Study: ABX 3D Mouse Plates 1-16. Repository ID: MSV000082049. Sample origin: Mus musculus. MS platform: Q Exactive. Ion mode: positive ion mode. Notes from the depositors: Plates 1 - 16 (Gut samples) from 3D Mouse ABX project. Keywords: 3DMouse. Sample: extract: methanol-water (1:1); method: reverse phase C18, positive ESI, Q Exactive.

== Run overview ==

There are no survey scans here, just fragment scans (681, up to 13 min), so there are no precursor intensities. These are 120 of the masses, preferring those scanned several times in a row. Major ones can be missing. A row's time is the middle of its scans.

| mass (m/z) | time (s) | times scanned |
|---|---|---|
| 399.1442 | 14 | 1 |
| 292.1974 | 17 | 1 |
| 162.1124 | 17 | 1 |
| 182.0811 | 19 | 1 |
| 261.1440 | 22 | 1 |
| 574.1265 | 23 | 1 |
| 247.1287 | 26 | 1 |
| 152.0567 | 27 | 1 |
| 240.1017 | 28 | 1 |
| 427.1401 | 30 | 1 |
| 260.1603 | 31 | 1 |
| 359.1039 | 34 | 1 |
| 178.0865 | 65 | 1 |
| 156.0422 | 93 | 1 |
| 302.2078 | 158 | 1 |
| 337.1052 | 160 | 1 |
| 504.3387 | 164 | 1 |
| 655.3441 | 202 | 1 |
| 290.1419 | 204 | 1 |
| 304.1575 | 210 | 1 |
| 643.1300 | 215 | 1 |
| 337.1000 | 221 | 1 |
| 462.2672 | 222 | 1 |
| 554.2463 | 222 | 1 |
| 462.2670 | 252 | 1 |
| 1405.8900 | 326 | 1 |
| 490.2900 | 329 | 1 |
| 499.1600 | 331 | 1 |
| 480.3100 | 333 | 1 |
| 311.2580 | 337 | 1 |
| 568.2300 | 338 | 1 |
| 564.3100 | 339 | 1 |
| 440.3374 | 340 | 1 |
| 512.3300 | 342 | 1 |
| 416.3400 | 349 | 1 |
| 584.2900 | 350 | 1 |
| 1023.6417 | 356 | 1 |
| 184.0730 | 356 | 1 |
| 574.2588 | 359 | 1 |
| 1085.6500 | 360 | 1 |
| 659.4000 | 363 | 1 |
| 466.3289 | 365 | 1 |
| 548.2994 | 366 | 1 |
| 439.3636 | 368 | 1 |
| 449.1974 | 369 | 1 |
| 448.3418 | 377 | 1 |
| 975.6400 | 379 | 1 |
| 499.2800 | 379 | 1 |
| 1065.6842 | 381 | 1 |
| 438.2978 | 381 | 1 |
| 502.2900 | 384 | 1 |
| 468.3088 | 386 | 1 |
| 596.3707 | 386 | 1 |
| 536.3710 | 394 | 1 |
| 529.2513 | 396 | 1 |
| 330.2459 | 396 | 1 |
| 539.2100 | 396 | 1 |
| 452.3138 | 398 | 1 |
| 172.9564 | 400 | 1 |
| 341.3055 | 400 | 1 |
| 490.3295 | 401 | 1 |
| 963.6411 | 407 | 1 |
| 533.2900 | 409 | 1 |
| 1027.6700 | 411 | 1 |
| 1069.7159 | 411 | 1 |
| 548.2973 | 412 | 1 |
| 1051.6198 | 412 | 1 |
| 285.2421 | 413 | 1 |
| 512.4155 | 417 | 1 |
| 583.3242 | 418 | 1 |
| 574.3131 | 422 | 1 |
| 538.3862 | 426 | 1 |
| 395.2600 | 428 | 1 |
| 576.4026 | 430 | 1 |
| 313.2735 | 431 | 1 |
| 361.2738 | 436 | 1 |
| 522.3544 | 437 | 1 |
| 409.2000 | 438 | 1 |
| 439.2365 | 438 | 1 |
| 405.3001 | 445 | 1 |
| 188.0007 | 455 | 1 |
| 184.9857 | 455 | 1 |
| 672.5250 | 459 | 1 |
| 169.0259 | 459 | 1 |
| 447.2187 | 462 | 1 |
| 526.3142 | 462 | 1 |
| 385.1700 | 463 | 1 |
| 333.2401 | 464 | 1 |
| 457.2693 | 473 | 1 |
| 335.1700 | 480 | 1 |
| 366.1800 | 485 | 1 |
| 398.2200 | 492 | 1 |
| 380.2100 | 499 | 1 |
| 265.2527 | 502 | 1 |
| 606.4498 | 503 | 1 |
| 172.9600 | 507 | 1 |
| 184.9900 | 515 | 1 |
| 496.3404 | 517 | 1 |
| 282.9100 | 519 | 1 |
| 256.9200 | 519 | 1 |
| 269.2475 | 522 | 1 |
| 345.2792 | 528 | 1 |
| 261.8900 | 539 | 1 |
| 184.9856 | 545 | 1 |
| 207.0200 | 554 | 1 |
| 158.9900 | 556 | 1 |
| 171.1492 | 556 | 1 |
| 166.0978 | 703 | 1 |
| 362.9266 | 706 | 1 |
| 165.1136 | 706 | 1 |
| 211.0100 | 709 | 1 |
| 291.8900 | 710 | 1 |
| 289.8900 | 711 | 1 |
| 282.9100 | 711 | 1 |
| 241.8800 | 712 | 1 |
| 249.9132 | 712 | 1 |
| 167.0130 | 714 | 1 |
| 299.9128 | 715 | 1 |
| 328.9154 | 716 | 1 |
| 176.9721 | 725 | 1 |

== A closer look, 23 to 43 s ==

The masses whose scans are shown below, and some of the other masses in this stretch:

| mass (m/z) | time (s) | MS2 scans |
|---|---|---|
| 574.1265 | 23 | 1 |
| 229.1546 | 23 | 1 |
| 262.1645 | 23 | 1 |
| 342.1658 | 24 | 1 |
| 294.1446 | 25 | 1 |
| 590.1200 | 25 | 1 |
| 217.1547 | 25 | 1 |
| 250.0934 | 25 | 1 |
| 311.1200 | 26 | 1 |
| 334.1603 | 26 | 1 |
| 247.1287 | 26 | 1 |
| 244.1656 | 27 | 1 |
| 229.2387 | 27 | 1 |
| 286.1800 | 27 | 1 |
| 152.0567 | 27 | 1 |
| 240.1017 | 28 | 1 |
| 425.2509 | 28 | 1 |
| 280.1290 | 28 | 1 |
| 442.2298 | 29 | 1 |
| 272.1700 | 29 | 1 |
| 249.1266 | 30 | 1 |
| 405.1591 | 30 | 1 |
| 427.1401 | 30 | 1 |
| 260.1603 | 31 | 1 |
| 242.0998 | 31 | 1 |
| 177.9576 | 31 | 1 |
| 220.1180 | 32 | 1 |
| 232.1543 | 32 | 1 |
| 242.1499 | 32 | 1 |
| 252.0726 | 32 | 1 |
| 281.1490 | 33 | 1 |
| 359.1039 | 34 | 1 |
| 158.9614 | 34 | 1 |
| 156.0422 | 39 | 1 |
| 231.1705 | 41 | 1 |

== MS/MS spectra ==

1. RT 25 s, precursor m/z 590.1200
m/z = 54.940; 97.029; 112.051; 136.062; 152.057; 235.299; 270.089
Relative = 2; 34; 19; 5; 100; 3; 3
Small ions: 112.051 C4H6N3O+, 97.029 C5H5O2+. No confident formula. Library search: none.

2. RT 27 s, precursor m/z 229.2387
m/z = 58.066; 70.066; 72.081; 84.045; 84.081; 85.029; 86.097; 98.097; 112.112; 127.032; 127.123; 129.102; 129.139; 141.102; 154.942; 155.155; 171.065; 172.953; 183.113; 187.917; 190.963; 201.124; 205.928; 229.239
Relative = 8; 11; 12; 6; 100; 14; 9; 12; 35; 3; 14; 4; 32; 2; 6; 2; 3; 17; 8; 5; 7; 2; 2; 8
Ion C12H29N4+, likely [M+H]+ of C12H28N4; structure open. Likely class: Organonitrogen compounds.
Chance of each structure for C12H28N4 [M+H]+: CC=NCCCNCCCCNCCCN: 10%; 1,4,8,13-tetrazacyclohexadecane, C1CCNCCCNCCNCCCNC1: 7%; not listed: 83%
Peak assignments: 229.239 C12H29N4+ (precursor); 129.139 C7H17N2+ (loss of C5H12N2); 127.123 C7H15N2+ (loss of C5H14N2); 112.112 C7H14N+ (loss of C5H15N3); 98.097 C6H12N+ (loss of C6H17N3); 86.097 C5H12N+ (loss of C7H17N3); 84.081 C5H10N+ (loss of C7H19N3); 72.081 C4H10N+ (loss of C8H19N3); 70.066 C4H8N+ (loss of C8H21N3); 58.066 C3H8N+ (loss of C9H21N3)

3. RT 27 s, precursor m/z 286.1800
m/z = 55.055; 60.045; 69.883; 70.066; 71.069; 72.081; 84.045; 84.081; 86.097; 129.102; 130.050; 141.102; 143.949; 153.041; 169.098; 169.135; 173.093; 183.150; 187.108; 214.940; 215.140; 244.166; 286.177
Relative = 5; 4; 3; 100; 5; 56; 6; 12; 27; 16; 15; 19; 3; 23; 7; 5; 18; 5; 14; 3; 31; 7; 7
Small ions: 86.097 C5H12N+, 84.081 C5H10N+, 84.045 C4H6NO+, 72.081 C4H10N+, 70.066 C4H8N+, 55.055 C4H7+. Often a marker: 86.097 (leucine or isoleucine immonium), 70.066 (proline immonium); isomers are possible. No confident formula. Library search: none.

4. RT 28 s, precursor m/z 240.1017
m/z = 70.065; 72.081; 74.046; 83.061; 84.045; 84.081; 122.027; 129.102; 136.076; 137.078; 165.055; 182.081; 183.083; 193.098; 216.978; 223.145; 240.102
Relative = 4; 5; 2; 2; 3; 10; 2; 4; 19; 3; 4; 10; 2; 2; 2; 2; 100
Tentative composition C15H14NO2+. This scan alone may not settle the call.

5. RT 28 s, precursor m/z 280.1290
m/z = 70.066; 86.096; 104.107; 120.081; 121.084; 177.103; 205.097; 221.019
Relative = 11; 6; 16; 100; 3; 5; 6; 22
[M+H]+ of C13H17N3O4; probably Phe-Gly-Gly, NC(Cc1ccccc1)C(=O)NCC(=O)NCC(=O)O or a near isomer.
Peak assignments: 205.097 C11H13N2O2+ (loss of C2H5NO2); 177.103 C10H13N2O+ (loss of C3H5NO3); 120.081 C8H10N+ (loss of C5H8N2O4); 104.107 C5H14NO+ (loss of C8H4N2O3); 86.096 C5H12N+ (loss of C8H6N2O4); 70.066 C4H8N+

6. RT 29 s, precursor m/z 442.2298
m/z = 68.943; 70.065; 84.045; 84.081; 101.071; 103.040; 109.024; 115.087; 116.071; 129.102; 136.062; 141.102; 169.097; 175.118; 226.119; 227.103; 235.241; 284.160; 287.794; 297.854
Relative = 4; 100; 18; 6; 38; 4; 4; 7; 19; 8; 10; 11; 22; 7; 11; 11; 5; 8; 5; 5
Ion C19H32N5O7+, likely [M+H]+ of C19H31N5O7; structure open. Likely class: Polypeptides.
Peak assignments: 284.160 C13H22N3O4+ (loss of C6H10N2O3); 227.103 C10H15N2O4+; 226.119 C10H16N3O3+; 175.118 C6H15N4O2+; 169.097 C8H13N2O2+; 141.102 C7H13N2O+; 136.062 C5H6N5+; 129.102 C6H13N2O+; 116.071 C5H10NO2+; 115.087 C5H11N2O+; 103.040 C4H7O3+; 101.071 C4H9N2O+; 84.081 C5H10N+; 84.045 C4H6NO+; 70.065 C4H8N+

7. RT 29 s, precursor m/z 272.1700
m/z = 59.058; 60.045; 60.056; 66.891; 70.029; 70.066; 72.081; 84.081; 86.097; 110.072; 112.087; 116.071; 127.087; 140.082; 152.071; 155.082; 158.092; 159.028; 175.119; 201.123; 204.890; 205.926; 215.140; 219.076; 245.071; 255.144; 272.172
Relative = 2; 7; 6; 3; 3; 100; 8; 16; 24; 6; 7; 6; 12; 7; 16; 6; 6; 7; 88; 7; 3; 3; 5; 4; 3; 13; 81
Precursor loses NH3 to 255.144. Small ions: 158.092 C6H12N3O2+, 155.082 C7H11N2O2+, 140.082 C6H10N3O+, 127.087 C6H11N2O+, 112.087 C5H10N3+, 110.072 C5H8N3+, 86.097 C5H12N+, 84.081 C5H10N+, 72.081 C4H10N+, 70.066 C4H8N+, 60.045 C2H6NO+. Often a marker: 86.097 (leucine or isoleucine immonium), 84.081 (lysine or pipecolate immonium), 70.066 (proline immonium); isomers are possible. No confident formula. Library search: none.

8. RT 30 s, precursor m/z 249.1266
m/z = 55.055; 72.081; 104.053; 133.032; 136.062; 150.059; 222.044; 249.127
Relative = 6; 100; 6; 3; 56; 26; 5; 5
Tentatively CSCCC(NC(=O)C(N)C(C)C)C(=O)O or a related isomer (C10H20N2O3S, [M+H]+). Likely class: Carboxylic acids and derivatives.
Peak assignments: 249.127 C10H21N2O3S+ (precursor); 150.059 C5H12NO2S+ (loss of C5H9NO); 104.053 C4H10NS+ (loss of C6H11NO3); 72.081 C4H10N+ (loss of C6H11NO3S); 55.055 C4H7+ (loss of C6H14N2O3S)

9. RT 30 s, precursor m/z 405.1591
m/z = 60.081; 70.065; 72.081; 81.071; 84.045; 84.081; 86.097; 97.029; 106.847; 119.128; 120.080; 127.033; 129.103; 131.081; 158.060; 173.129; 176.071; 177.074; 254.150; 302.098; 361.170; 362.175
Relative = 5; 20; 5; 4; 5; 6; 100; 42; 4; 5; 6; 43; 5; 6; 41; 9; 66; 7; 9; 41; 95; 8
Tentative composition C13H26N4NaO9+. This ion alone may not settle the call.
Peak assignments: 361.170 C12H26N4NaO7+ (loss of CO2); 254.150 C12H20N3O3+; 176.071 C10H10NO2+; 173.129 C8H17N2O2+; 158.060 C10H8NO+; 131.081 C5H11N2O2+; 129.103 C6H13N2O+; 120.080 C8H10N+; 119.128 C4H15N4+; 97.029 C5H5O2+; 86.097 C5H12N+; 84.081 C5H10N+; 84.045 C4H6NO+; 72.081 C4H10N+; 70.065 C4H8N+; 60.081 C3H10N+

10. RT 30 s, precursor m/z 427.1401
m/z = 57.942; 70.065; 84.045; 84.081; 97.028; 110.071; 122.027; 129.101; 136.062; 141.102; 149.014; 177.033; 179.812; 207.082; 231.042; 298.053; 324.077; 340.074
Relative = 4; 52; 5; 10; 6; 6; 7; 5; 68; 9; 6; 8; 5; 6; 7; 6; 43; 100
Small ions: 136.062 C5H6N5+, 110.071 C5H8N3+, 97.028 C5H5O2+, 84.081 C5H10N+, 84.045 C4H6NO+, 70.065 C4H8N+. Often a marker: 136.062 (protonated adenine), 70.065 (proline immonium); isomers are possible. No confident formula. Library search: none.

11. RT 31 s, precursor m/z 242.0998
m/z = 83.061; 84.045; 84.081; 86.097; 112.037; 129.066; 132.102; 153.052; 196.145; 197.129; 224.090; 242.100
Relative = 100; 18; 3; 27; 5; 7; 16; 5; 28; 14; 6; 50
The ion is C9H17NNaO5+.

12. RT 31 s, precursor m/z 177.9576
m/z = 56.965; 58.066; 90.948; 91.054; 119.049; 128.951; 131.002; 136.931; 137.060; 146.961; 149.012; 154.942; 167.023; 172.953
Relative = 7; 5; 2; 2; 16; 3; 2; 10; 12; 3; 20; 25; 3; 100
Likely inorganic or metal-containing ion.

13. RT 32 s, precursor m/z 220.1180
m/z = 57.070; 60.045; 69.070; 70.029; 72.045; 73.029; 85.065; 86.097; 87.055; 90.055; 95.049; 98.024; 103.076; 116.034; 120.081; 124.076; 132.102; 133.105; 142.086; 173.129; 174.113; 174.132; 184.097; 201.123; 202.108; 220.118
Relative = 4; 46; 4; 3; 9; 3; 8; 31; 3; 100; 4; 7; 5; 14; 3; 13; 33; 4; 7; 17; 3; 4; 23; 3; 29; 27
Tentative: pantothenic acid (C9H17NO5, [M+H]+), CC(C)(CO)C(O)C(=O)NCCC(=O)O, or a close isomer. Compound class: Organic oxygen compounds > Organooxygen compounds.
Peak assignments: 220.118 C9H18NO5+ (precursor); 202.108 C9H16NO4+ (loss of H2O); 184.097 C9H14NO3+ (loss of 2 H2O); 174.113 C8H16NO3+ (loss of CH2O2); 142.086 C7H12NO2+ (loss of C2H6O3); 124.076 C7H10NO+; 116.034 C4H6NO3+ (loss of C5H12O2); 103.076 C5H11O2+ (loss of C4H7NO3); 98.024 C4H4NO2+; 95.049 C6H7O+; 90.055 C3H8NO2+ (loss of C6H10O3); 86.097 C5H12N+ (loss of C4H6O5); 85.065 C5H9O+ (loss of C4H9NO4); 73.029 C3H5O2+ (loss of C6H13NO3); 72.045 C3H6NO+ (loss of C6H12O4); 70.029 C3H4NO+ (loss of C6H14O4); 69.070 C5H9+ (loss of C4H9NO5); 57.070 C4H9+ (loss of C5H9NO5)

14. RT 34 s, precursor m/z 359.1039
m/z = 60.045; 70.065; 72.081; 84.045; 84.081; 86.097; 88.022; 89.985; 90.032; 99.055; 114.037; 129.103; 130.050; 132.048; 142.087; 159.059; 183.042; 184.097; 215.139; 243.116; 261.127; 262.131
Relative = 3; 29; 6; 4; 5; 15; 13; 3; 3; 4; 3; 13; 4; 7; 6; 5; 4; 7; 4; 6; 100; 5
Likely Phosphopantetheine, CC(C)(COP(=O)(O)O)C(O)C(=O)NCCC(=O)NCCS (C11H23N2O7PS, [M+H]+). Likely class: Organic phosphoric acids and derivatives.
Chance of each structure for C11H23N2O7PS [M+H]+: Phosphopantetheine, CC(C)(COP(=O)(O)O)C(O)C(=O)NCCC(=O)NCCS: 73%; 4'-Phosphopantetheine, CC(C)(COO[PH](=O)O)C(O)C(=O)NCCC(=O)NCCS: 7%; CC(C)(CO)C(OP(=O)(O)O)C(=O)NCCC(=O)NCCS: 3%; not listed: 17%
Peak assignments: 261.127 C11H21N2O3S+ (loss of H3PO4); 184.097 C9H14NO3+; 159.059 C6H11N2OS+; 142.087 C7H12NO2+; 132.048 C5H10NOS+; 130.050 C5H8NO3+; 129.103 C6H13N2O+; 99.055 C4H7N2O+; 88.022 C3H6NS+; 86.097 C5H12N+; 84.081 C5H10N+; 72.081 C4H10N+; 70.065 C4H8N+

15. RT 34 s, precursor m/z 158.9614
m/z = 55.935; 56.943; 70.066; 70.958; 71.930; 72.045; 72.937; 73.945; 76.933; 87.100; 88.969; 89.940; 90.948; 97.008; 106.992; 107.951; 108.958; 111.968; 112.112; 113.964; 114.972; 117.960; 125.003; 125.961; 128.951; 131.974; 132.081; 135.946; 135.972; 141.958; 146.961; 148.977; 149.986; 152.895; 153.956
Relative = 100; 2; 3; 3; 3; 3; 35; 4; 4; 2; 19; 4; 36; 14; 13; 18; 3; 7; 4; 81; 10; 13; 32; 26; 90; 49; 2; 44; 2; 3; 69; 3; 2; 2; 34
Likely salt cluster ion.

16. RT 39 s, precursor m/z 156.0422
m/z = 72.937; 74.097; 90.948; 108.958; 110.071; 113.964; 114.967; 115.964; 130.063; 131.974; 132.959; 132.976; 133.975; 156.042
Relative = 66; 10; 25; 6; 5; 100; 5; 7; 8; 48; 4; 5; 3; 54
Likely inorganic or metal-containing ion. This scan alone may not settle the call.

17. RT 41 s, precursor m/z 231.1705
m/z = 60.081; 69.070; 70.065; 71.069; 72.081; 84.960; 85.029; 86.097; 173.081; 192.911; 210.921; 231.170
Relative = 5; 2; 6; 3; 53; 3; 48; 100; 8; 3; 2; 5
Ion C11H23N2O3+, likely [M+H]+ of C11H22N2O3; structure open. Likely class: Carboxylic acids and derivatives.
Chance of each structure for C11H22N2O3 [M+H]+: Valylleucine, CC(C)CC(NC(=O)C(N)C(C)C)C(=O)O: 18%; ValylIsoleucine, CCC(C)C(NC(=O)C(N)C(C)C)C(=O)O: 8%; not listed: 74%
Peak assignments: 231.170 C11H23N2O3+ (precursor); 86.097 C5H12N+ (loss of C6H11NO3); 85.029 C4H5O2+ (loss of C7H18N2O); 72.081 C4H10N+ (loss of C7H13NO3); 70.065 C4H8N+ (loss of C7H15NO3); 60.081 C3H10N+ (loss of C8H13NO3)

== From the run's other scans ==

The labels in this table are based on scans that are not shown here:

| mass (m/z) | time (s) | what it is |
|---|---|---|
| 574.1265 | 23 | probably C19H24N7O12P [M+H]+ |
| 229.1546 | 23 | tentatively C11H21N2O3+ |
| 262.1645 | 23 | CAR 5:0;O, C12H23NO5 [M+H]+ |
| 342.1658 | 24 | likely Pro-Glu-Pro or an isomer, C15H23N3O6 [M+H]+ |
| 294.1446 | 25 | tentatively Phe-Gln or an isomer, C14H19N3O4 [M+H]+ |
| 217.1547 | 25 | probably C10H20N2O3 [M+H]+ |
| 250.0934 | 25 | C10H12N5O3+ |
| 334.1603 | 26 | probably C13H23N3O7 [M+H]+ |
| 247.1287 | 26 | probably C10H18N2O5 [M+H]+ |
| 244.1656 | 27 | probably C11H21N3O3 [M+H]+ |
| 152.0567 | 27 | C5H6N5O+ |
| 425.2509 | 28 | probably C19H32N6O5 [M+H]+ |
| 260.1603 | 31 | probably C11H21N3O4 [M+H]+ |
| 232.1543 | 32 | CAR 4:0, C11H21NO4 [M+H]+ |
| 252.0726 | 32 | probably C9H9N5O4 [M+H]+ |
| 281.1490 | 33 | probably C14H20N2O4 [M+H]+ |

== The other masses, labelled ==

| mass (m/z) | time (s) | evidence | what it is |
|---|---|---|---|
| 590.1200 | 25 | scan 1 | not assigned |
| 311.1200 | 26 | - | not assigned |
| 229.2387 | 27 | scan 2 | probably C12H28N4 [M+H]+ |
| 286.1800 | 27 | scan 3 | not assigned |
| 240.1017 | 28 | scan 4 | tentatively C15H14NO2+ |
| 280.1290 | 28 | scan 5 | likely Phe-Gly-Gly or an isomer, C13H17N3O4 [M+H]+ |
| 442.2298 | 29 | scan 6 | probably C19H31N5O7 [M+H]+ |
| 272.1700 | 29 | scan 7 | not assigned |
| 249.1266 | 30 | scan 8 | tentatively CSCCC(NC(=O)C(N)C(C)C)C(=O)O or an isomer, C10H20N2O3S [M+H]+ |
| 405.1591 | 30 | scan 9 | tentatively C13H26N4NaO9+ |
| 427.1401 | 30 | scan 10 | not assigned |
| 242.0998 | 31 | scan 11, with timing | probably [M+Na]+ of the molecule that gives 220.1180 (tentatively pantothenic acid or an isomer) |
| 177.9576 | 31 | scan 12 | probably an inorganic or metal-containing ion |
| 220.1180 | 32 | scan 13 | tentatively pantothenic acid or an isomer, C9H17NO5 [M+H]+ |
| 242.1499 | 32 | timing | probably [M+H-H2O]+ of the molecule that gives 260.1603 (C11H21N3O4) |
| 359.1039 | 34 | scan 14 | likely Phosphopantetheine, C11H23N2O7PS [M+H]+ |
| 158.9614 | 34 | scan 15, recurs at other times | probably a salt cluster ion (perhaps background, or a peak's tail) |
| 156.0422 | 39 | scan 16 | probably an inorganic or metal-containing ion |
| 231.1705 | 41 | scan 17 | probably C11H22N2O3 [M+H]+ |

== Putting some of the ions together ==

- At 31 s, 2 masses probably come from one molecule, C11H21N3O4: 260.1603 [M+H]+ and 242.1499 [M+H-H2O]+.
- At 32 s, 2 masses probably come from one molecule, tentatively pantothenic acid or an isomer (C9H17NO5): 220.1180 [M+H]+ and 242.0998 [M+Na]+.